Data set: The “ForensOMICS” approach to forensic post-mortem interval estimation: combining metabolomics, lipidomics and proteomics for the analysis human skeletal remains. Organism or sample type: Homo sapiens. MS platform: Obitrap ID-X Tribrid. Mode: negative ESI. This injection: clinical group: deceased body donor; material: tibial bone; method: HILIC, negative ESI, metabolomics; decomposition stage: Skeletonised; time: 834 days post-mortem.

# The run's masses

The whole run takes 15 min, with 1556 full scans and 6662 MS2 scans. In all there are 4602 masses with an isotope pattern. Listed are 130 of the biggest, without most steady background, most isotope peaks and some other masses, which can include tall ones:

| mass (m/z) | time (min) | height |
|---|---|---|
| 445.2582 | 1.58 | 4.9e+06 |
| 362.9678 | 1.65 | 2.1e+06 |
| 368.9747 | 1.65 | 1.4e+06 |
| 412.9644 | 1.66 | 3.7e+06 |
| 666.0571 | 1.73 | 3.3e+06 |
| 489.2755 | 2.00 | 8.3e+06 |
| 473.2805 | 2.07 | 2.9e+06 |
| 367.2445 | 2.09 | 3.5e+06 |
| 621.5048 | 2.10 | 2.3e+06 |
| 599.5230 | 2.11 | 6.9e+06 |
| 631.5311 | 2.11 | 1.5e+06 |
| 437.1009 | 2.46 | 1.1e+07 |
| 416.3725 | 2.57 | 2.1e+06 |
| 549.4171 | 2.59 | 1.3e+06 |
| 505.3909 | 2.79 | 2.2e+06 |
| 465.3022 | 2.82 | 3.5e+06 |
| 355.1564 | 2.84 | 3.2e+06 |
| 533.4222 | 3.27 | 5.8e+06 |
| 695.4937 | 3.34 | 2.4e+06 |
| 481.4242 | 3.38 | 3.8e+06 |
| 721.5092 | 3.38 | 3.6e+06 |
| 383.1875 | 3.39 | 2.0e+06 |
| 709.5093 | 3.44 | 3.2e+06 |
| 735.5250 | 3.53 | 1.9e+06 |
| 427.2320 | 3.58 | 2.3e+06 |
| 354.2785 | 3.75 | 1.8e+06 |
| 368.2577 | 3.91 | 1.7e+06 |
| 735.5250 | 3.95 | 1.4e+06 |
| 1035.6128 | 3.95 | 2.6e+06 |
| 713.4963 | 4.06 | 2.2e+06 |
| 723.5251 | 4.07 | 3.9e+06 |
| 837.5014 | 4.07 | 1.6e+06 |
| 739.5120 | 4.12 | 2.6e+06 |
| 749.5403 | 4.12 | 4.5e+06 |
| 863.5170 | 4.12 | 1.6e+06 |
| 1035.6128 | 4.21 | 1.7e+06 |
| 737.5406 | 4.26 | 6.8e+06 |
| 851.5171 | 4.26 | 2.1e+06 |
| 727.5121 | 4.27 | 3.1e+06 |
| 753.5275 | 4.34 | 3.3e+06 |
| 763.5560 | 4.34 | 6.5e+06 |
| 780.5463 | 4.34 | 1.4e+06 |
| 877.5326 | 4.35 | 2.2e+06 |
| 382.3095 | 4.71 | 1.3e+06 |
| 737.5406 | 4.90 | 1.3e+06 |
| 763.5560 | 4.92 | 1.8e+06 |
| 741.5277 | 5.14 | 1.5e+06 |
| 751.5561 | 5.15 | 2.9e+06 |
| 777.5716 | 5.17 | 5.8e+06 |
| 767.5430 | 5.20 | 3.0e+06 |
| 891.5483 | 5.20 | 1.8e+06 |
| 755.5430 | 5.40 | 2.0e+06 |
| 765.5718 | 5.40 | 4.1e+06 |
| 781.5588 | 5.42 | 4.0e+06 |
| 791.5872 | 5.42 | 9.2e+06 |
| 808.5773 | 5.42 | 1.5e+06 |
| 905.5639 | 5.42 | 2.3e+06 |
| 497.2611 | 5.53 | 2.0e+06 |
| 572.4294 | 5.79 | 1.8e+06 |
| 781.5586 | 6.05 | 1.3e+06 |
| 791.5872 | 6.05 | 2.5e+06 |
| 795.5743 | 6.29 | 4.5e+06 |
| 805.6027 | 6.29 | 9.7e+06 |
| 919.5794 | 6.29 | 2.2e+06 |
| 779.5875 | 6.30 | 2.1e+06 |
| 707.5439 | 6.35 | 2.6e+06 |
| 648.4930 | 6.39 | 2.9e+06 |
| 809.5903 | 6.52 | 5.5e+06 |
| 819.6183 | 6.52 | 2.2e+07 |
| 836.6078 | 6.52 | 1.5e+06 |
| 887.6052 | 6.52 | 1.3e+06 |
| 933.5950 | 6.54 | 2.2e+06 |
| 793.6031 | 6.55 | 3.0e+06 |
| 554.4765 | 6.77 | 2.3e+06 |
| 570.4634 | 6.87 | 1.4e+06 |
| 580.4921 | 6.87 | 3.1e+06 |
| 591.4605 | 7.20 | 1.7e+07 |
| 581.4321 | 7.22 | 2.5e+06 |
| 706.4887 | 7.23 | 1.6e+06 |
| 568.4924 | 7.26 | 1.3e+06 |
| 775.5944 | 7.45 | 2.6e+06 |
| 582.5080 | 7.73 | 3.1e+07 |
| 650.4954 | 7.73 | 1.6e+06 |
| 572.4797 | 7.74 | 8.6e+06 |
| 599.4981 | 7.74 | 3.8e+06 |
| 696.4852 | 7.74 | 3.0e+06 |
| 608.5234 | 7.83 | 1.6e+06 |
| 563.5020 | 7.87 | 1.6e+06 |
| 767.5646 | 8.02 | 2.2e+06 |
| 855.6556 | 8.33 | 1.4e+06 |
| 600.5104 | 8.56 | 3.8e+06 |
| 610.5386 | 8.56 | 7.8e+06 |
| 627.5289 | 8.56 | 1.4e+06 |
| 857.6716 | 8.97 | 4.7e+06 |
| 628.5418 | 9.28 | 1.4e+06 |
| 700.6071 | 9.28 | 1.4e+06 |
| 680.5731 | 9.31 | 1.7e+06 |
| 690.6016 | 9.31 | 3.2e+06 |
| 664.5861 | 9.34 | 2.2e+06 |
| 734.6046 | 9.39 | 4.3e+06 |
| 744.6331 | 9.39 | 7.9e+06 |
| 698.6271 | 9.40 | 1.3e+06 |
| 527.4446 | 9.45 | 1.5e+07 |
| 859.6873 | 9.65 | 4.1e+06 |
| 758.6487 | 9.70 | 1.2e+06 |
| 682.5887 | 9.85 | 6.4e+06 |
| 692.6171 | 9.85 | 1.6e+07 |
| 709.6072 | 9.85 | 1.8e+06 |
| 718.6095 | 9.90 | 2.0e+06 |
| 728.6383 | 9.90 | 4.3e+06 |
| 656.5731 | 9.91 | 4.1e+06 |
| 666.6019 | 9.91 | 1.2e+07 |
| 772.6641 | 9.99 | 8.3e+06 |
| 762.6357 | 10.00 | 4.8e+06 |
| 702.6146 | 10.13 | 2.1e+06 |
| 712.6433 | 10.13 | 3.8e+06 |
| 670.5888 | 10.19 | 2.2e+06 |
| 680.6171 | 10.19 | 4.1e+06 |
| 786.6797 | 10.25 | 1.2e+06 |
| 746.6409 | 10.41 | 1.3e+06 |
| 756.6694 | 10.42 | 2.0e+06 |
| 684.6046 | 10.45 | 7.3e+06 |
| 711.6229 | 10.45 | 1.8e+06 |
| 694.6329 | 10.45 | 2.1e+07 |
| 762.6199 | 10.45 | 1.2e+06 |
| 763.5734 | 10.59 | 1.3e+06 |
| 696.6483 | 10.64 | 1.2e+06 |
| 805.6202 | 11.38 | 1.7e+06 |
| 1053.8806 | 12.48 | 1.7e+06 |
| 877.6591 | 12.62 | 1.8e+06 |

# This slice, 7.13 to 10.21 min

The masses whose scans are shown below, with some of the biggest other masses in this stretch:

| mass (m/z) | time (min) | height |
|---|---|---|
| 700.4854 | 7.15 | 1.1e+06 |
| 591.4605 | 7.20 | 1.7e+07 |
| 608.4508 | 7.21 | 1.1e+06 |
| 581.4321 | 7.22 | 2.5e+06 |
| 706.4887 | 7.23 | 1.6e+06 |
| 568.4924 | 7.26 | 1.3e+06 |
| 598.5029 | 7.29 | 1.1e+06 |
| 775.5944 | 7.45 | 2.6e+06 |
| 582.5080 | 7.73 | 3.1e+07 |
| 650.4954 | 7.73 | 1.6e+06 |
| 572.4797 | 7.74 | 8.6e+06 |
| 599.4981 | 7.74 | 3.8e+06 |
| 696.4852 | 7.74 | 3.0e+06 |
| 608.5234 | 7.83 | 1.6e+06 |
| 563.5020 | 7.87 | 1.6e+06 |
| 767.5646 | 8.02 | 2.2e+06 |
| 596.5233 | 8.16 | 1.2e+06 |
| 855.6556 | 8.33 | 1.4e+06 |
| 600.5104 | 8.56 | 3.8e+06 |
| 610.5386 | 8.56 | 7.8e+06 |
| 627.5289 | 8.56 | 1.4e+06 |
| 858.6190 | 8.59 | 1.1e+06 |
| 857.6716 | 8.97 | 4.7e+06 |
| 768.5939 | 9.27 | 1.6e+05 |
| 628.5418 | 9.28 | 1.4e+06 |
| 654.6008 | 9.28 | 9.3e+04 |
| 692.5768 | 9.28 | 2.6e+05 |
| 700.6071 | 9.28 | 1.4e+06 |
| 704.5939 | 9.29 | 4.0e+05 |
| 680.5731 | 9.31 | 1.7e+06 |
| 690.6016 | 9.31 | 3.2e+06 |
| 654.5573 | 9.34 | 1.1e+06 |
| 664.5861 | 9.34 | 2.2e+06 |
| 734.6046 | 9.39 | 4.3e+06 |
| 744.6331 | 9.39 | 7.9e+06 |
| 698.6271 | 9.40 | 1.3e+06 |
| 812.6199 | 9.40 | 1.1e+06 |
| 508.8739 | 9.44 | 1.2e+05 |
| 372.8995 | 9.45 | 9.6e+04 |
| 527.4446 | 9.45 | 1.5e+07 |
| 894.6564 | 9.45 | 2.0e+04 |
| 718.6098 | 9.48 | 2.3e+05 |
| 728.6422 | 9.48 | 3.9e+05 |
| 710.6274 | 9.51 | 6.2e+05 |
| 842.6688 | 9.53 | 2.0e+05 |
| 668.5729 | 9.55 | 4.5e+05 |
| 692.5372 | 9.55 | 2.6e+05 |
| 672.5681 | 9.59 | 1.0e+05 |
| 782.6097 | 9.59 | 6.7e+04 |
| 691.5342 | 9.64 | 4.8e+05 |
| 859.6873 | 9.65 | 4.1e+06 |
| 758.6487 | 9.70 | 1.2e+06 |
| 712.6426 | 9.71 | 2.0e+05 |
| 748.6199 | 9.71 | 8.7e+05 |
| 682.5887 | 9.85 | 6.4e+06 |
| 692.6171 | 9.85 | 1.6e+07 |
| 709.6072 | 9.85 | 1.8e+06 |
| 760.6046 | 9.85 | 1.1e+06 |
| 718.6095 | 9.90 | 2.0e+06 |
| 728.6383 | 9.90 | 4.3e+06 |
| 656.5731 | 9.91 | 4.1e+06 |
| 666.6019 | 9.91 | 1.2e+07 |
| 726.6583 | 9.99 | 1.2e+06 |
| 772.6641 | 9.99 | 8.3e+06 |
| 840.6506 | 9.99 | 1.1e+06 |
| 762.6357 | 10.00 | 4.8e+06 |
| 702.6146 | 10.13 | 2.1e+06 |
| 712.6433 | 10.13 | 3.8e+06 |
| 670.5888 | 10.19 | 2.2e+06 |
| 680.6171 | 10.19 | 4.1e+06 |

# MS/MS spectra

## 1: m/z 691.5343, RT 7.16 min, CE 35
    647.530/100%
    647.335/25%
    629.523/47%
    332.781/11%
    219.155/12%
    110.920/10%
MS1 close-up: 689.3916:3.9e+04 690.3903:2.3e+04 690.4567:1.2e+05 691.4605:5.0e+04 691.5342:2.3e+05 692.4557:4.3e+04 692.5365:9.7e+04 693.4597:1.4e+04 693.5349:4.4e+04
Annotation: Likely inorganic or metal-containing ion.

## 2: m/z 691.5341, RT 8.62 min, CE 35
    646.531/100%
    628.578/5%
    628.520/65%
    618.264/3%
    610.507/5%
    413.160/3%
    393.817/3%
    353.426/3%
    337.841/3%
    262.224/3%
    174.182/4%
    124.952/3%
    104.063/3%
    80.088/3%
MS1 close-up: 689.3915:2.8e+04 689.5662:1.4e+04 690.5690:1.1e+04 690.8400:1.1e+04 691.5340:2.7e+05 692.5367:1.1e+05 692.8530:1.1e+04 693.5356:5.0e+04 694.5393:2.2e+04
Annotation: Likely inorganic or metal-containing ion. This scan alone may not settle the call.

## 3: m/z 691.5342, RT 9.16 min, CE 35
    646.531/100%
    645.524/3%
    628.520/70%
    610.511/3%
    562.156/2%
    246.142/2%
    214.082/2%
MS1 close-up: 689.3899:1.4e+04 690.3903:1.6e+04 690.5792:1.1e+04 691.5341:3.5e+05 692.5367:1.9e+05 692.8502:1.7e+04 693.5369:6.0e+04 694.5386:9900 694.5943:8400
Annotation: Likely inorganic or metal-containing ion. This scan alone may not settle the call.

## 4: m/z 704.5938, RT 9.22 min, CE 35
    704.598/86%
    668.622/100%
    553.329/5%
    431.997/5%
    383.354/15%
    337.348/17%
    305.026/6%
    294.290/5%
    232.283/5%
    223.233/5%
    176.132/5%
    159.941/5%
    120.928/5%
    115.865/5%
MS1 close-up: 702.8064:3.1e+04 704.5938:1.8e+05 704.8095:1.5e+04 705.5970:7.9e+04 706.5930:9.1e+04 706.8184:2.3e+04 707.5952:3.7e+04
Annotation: [M+Cl]- of Cer 41:0;O4, C41H83NO5. This scan alone may not settle the call.
Assigned peaks: 704.598 precursor; 668.622 C41H82NO5-; 383.354 C24H47O3-; 337.348 C23H45O-

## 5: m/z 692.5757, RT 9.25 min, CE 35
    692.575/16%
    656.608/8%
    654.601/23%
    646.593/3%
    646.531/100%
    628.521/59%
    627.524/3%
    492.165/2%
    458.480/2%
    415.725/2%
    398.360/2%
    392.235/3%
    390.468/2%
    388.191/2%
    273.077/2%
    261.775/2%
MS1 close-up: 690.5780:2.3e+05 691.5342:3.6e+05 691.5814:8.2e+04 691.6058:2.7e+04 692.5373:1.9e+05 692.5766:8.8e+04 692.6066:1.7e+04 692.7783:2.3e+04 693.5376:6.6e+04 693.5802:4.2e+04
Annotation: Likely the lipid Cer 40:0;O4 (C40H81NO5, [M+Cl]-). What was isolated is the M+2 isotope of that ion. The spectrum may be mixed.

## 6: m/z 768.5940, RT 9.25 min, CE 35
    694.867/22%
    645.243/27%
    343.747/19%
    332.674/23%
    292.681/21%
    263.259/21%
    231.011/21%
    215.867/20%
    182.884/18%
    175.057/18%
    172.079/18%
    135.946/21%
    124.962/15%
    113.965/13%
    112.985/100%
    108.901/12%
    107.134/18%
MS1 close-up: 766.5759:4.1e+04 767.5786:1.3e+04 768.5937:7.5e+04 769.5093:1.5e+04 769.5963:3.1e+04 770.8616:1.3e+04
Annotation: Tentative composition C42H83NNaO9-. Another ion of the same compound would help confirm this. Much of the strong signal is not assigned to this ion.

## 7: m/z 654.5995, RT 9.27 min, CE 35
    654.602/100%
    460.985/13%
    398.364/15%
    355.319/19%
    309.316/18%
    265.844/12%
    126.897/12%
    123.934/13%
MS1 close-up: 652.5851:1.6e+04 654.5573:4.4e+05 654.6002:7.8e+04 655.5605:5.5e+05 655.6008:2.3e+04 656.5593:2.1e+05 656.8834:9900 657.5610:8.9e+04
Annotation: Tentative composition C40H80NO5-. The spectrum may be mixed.
Assigned peaks: 654.602 precursor; 398.364 C24H48NO3-; 355.319 C22H43O3-; 309.316 C21H41O-

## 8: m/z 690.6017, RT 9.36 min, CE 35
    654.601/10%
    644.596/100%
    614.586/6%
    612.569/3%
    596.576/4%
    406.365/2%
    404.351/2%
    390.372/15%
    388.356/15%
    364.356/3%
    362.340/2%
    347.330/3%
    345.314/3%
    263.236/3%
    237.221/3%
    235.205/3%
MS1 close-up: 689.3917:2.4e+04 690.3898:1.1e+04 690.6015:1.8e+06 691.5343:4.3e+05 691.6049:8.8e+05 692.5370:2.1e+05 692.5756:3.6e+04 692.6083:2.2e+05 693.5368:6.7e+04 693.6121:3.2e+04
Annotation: Comes out with scan 4, and together they fit one molecule, C41H83NO5, as [M+Cl]- there and [M+Na-2H]- here. Going by this scan only: Tentative composition C43H80NO5-.
Assigned peaks: 644.596 C42H78NO3-; 614.586 C41H76NO2-; 390.372 C26H48NO-; 388.356 C26H46NO-

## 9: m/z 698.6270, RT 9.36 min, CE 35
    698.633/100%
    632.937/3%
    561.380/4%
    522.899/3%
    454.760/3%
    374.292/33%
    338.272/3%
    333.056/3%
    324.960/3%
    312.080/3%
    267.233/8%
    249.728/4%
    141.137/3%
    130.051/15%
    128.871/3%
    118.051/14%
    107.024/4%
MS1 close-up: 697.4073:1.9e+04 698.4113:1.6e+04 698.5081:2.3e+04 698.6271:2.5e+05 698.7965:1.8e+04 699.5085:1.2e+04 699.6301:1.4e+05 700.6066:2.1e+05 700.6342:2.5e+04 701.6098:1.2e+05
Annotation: C42H84NO6-; most likely C42H85NO6 as [M-H]-. No structure assigned.
Assigned peaks: 698.633 precursor; 374.292 C20H40NO5-; 267.233 C17H31O2-; 130.051 C5H8NO3-; 118.051 C4H8NO3-

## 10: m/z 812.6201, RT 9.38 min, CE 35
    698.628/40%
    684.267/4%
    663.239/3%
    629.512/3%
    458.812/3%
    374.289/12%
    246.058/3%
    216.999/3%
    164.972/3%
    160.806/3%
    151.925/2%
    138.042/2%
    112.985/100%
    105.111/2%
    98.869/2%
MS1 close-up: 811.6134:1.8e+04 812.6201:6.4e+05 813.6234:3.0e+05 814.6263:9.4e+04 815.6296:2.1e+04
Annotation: Comes out with scan 9, and together they fit one molecule, C42H85NO6, as [M-H]- there and [M+CF3COO]- here. So this ion is probably C44H85F3NO8-.
Assigned peaks: 112.985 C2F3O2-

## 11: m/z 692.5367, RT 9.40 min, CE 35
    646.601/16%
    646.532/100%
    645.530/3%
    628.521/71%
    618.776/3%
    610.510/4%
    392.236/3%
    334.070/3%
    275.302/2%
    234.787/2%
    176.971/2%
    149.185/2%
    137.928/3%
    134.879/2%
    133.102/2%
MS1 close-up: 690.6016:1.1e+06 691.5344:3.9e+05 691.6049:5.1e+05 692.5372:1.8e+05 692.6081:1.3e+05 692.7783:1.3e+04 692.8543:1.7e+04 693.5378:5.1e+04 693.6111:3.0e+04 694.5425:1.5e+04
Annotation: Likely inorganic or metal-containing ion.

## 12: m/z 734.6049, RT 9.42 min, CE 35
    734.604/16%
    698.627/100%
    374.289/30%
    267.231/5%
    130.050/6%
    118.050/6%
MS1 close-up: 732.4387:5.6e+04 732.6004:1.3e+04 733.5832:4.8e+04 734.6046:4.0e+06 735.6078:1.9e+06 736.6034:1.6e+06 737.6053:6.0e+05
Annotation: Elutes with scan 9, and together they fit one molecule, C42H85NO6, as [M-H]- there and [M+Cl]- here. Likely the lipid Cer 42:0;O5 (C42H85NO6, [M+Cl]-).
Assigned peaks: 734.604 precursor; 698.627 C42H84NO6-; 374.289 C20H40NO5-; 267.231 C17H31O2-; 130.050 C5H8NO3-; 118.050 C4H8NO3-

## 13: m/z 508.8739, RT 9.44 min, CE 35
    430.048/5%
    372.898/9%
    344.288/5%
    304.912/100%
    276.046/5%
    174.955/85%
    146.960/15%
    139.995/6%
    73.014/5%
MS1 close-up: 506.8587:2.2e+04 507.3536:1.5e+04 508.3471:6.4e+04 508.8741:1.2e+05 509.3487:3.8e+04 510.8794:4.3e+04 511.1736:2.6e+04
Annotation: Likely inorganic or metal-containing ion.

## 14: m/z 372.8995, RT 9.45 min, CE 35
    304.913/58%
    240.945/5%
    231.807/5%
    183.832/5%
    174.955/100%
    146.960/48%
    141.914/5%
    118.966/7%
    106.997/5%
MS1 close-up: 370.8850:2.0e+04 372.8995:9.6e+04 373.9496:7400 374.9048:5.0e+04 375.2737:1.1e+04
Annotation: Likely inorganic or metal-containing ion.

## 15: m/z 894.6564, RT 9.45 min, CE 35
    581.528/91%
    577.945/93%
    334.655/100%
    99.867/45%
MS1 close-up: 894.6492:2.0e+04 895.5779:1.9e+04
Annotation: Tentative composition C49H93NNaO11-. Another ion of the same compound would help confirm this. Much of the strong signal is not assigned to this ion.

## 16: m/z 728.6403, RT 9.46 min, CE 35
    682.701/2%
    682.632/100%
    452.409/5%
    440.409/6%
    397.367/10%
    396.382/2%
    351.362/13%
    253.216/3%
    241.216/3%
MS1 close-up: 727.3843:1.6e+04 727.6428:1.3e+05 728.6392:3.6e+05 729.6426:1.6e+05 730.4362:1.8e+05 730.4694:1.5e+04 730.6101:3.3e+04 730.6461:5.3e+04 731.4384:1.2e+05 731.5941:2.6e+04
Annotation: Tentative composition C43H86NO7-. This scan alone may not settle the call.
Assigned peaks: 682.632 C42H84NO5-; 452.409 C28H54NO3-; 440.409 C27H54NO3-; 397.367 C25H49O3-; 351.362 C24H47O-

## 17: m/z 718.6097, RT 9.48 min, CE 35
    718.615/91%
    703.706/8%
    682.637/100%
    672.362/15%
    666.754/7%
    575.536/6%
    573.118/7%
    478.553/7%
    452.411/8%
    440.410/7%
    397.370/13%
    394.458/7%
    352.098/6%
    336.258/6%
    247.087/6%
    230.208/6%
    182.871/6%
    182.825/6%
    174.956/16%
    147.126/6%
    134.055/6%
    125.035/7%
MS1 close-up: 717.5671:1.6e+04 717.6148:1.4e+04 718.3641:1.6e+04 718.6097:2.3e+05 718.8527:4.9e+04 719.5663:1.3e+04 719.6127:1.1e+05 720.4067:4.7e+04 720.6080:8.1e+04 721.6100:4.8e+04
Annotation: Candidate ion formulas, none certain: C42H85ClNO5- 0.09.

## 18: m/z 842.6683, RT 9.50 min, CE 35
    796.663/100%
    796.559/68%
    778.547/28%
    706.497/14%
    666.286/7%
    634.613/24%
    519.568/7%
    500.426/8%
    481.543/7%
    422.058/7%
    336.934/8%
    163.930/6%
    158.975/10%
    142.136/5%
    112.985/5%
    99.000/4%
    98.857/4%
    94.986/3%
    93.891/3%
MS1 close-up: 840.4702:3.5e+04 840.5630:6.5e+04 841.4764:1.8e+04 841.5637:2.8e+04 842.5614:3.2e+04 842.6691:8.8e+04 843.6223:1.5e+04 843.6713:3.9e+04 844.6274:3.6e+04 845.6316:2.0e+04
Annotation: The ion is C48H92NO10-. This scan alone may not settle the call.
Assigned peaks: 796.663 C47H90NO8-; 634.613 C41H80NO3-; 500.426 C29H58NO5-

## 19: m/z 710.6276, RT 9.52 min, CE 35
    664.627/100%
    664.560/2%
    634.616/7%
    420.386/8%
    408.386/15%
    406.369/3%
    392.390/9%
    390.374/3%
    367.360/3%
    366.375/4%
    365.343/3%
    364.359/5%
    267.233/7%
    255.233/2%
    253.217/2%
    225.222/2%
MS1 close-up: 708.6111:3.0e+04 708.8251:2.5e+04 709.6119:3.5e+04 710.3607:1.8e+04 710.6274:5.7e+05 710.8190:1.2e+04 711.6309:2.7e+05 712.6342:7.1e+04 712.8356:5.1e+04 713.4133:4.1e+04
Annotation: A weak lead: Cer 42:1;O3, C42H83NO4, [M+HCOO]-.
Assigned peaks: 664.627 C42H82NO4-; 634.616 C41H80NO3-; 420.386 C27H50NO2-; 408.386 C26H50NO2-; 392.390 C26H50NO-; 364.359 C24H46NO-; 267.233 C17H31O2-

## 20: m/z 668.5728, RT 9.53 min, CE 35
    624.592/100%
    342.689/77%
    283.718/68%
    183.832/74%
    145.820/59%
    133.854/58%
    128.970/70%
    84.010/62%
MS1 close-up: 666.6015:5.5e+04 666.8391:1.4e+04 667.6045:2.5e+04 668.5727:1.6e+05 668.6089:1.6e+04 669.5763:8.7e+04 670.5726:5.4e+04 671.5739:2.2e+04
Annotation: Likely inorganic or metal-containing ion.

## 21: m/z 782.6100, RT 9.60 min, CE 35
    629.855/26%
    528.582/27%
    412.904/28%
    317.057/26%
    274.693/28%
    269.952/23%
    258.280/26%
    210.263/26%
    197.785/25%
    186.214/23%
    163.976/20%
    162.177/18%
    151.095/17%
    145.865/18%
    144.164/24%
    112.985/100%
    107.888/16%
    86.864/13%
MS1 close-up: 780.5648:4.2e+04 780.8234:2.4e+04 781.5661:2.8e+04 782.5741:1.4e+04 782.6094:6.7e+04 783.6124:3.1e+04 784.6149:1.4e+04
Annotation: Tentative composition C43H85NNaO9-. Another ion of the same compound would help confirm this. Much of the strong signal is not assigned to this ion.

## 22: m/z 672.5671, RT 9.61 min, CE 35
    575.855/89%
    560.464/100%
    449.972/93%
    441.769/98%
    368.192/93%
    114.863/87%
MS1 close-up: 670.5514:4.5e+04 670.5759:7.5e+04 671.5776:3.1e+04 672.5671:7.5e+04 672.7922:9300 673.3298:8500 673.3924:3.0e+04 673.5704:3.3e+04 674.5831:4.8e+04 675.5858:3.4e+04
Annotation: Likely inorganic or metal-containing ion.

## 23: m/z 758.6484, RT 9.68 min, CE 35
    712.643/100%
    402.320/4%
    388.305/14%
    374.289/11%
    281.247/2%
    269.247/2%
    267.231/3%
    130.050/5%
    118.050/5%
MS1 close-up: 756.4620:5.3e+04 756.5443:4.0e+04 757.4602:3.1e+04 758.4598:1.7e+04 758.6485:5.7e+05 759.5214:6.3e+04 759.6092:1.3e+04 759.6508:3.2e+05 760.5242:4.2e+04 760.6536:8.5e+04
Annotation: Tentative composition C44H88NO8-.
Assigned peaks: 712.643 C43H86NO6-; 402.320 C22H44NO5-; 388.305 C21H42NO5-; 374.289 C20H40NO5-; 130.050 C5H8NO3-; 118.050 C4H8NO3-

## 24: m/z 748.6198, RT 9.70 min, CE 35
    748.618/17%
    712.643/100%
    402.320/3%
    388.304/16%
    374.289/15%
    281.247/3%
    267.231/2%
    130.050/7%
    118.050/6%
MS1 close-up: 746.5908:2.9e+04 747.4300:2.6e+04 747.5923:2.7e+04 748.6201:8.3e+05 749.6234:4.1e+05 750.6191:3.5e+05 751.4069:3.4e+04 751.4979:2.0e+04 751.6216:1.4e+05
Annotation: Elutes with scan 23, and the two masses fit one molecule, C43H87NO6, as [M+HCOO]- there and [M+Cl]- here. A weak lead: Cer 43:0;O5, C43H87NO6, [M+Cl]-.
Assigned peaks: 748.618 precursor; 712.643 C43H86NO6-; 388.304 C21H42NO5-; 374.289 C20H40NO5-; 130.050 C5H8NO3-; 118.050 C4H8NO3-

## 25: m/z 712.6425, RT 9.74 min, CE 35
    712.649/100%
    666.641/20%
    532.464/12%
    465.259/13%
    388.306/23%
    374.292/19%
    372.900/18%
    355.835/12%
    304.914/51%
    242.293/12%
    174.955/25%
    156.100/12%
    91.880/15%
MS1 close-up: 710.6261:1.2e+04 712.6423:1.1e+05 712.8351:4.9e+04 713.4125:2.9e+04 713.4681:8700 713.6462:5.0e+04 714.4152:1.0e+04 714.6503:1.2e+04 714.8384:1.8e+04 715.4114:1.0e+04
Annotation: Elutes with scan 24, and the two masses fit one molecule, C43H87NO6, as [M+Cl]- there and [M-H]- here. So this ion is probably C43H86NO6-.

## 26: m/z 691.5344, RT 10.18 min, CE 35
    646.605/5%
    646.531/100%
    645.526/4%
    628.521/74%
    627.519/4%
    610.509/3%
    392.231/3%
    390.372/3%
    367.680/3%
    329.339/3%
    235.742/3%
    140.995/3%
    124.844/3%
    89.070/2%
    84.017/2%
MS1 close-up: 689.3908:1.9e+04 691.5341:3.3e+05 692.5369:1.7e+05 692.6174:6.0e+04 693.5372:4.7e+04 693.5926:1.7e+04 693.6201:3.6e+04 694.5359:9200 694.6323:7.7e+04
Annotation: Candidate ion formulas, none certain: C39H71N4O6- 0.13.

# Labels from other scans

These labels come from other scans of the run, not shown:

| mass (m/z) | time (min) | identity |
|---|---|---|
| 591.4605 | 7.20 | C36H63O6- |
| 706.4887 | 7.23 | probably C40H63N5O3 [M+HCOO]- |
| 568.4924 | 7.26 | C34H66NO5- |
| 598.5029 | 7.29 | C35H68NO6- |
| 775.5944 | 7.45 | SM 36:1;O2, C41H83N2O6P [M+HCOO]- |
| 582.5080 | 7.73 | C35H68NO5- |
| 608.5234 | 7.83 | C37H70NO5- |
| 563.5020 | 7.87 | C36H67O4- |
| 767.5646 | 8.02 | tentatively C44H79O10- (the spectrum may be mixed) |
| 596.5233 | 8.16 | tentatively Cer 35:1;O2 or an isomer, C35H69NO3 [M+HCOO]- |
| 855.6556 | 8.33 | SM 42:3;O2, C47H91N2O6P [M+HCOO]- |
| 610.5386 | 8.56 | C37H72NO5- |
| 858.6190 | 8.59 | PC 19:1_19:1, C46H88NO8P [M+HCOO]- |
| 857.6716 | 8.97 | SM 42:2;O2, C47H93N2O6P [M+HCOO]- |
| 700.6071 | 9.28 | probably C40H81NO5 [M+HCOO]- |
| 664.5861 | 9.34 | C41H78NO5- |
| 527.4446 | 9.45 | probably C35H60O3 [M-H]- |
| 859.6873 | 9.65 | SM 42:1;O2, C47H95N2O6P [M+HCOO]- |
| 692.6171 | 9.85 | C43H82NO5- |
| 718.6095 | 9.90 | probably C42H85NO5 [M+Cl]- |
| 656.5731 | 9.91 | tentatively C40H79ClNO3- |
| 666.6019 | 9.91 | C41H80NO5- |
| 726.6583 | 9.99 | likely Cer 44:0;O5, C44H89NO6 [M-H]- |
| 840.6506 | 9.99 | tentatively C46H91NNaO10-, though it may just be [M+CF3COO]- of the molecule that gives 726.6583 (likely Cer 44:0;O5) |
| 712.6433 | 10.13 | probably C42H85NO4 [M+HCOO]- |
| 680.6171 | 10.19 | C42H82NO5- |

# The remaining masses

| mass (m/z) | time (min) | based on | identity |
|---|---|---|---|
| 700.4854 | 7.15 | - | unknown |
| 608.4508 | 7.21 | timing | probably [M+NO3]- of the molecule that gives 591.4605 (C35H62O4) |
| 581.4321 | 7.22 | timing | probably [M+Cl]- of the molecule that gives 591.4605 (C35H62O4) |
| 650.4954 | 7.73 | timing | probably [M+HCOO+HCOONa]- of the molecule that gives 582.5080 (C34H67NO3) |
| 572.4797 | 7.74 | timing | probably [M+Cl]- of the molecule that gives 582.5080 (C34H67NO3) |
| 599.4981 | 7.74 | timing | probably [M+NO3]- of the molecule that gives 582.5080 (C34H67NO3) |
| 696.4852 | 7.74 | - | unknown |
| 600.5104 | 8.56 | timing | probably [M+Cl]- of the molecule that gives 610.5386 (C36H71NO3) |
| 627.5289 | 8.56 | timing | probably [M+NO3]- of the molecule that gives 610.5386 (C36H71NO3) |
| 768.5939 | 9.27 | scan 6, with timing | probably [M+HCOO+HCOONa]- of the molecule that gives 700.6071 (C40H81NO5) |
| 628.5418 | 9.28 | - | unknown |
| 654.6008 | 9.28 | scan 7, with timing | probably [M-H]- of the molecule that gives 700.6071 (C40H81NO5) |
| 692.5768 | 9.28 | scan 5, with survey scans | probably an isotope peak of 690.5777 |
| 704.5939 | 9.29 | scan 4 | likely Cer 41:0;O4, C41H83NO5 [M+Cl]- |
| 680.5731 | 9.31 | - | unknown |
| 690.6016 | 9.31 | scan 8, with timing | tentatively C43H80NO5-, though it may just be [M+Na-2H]- of the molecule that gives 704.5939 (likely Cer 41:0;O4) |
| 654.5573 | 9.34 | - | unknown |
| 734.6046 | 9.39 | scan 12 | likely Cer 42:0;O5, C42H85NO6 [M+Cl]- |
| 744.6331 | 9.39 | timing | probably [M+HCOO]- of the molecule that gives 734.6046 (likely Cer 42:0;O5) |
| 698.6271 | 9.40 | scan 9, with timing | probably [M-H]- of the molecule that gives 734.6046 (likely Cer 42:0;O5) |
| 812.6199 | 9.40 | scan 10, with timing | probably [M+CF3COO]- of the molecule that gives 734.6046 (likely Cer 42:0;O5) |
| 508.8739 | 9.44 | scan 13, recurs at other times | probably an inorganic or metal-containing ion (perhaps background, or a peak's tail) |
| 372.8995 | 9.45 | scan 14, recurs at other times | probably an inorganic or metal-containing ion (perhaps background, or a peak's tail) |
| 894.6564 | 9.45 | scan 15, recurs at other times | tentatively C49H93NNaO11- (the spectrum may be mixed) (perhaps background, or a peak's tail) |
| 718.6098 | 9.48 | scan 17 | unknown |
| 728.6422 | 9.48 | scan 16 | tentatively C43H86NO7- |
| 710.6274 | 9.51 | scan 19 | tentatively Cer 42:1;O3, C42H83NO4 [M+HCOO]- |
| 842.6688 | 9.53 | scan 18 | probably C48H92NO10- |
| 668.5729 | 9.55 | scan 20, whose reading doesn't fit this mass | unknown |
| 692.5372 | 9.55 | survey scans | probably an isotope peak of 691.5342 |
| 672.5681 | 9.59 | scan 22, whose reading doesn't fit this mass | unknown |
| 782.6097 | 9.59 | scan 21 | tentatively C43H85NNaO9- (the spectrum may be mixed) |
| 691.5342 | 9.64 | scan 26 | unknown |
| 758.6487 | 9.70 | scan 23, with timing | probably [M+HCOO]- of the molecule that gives 748.6199 (tentatively Cer 43:0;O5) |
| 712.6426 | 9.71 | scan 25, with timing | probably [M-H]- of the molecule that gives 748.6199 (tentatively Cer 43:0;O5) |
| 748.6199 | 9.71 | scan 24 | tentatively Cer 43:0;O5, C43H87NO6 [M+Cl]- |
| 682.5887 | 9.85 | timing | probably [M+Cl]- of the molecule that gives 692.6171 (C42H81NO3) |
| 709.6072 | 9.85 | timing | probably [M+NO3]- of the molecule that gives 692.6171 (C42H81NO3) |
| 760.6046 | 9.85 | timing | probably [M+HCOO+HCOONa]- of the molecule that gives 692.6171 (C42H81NO3) |
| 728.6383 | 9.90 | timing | probably [M+HCOO]- of the molecule that gives 718.6095 (C42H85NO5) |
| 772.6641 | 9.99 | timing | probably [M+HCOO]- of the molecule that gives 726.6583 (likely Cer 44:0;O5) |
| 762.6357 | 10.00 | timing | probably [M+Cl]- of the molecule that gives 726.6583 (likely Cer 44:0;O5) |
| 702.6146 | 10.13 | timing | probably [M+Cl]- of the molecule that gives 712.6433 (C42H85NO4) |
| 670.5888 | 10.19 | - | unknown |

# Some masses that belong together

- At 7.20 min, 3 masses probably come from one molecule, C35H62O4: 591.4605 [M+HCOO]-, 581.4321 [M+Cl]- and 608.4508 [M+NO3]-.
- At 7.73 min, 4 masses probably come from one molecule, C34H67NO3: 582.5080 [M+HCOO]-, 572.4797 [M+Cl]-, 599.4981 [M+NO3]- and 650.4954 [M+HCOO+HCOONa]-.
- At 8.56 min, 3 masses probably come from one molecule, C36H71NO3: 610.5386 [M+HCOO]-, 600.5104 [M+Cl]- and 627.5289 [M+NO3]-.
- At 9.28 min, 3 masses probably come from one molecule, C40H81NO5: 700.6071 [M+HCOO]-, 654.6008 [M-H]- and 768.5939 [M+HCOO+HCOONa]-.
- At 9.39 min, 4 masses probably come from one molecule, likely Cer 42:0;O5 (C42H85NO6): 734.6046 [M+Cl]-, 698.6271 [M-H]-, 744.6331 [M+HCOO]- and 812.6199 [M+CF3COO]-.
- At 9.71 min, 3 masses probably come from one molecule, tentatively Cer 43:0;O5 (C43H87NO6): 748.6199 [M+Cl]-, 712.6426 [M-H]- and 758.6487 [M+HCOO]-.
- At 9.85 min, 4 masses probably come from one molecule, C42H81NO3: 692.6171 [M+HCOO]-, 682.5887 [M+Cl]-, 709.6072 [M+NO3]- and 760.6046 [M+HCOO+HCOONa]-.
- At 9.90 min, 2 masses probably come from one molecule, C42H85NO5: 718.6095 [M+Cl]- and 728.6383 [M+HCOO]-.
- At 9.99 min, 3 masses probably come from one molecule, likely Cer 44:0;O5 (C44H89NO6): 726.6583 [M-H]-, 772.6641 [M+HCOO]- and 762.6357 [M+Cl]-.
- At 10.13 min, 2 masses probably come from one molecule, C42H85NO4: 712.6433 [M+HCOO]- and 702.6146 [M+Cl]-.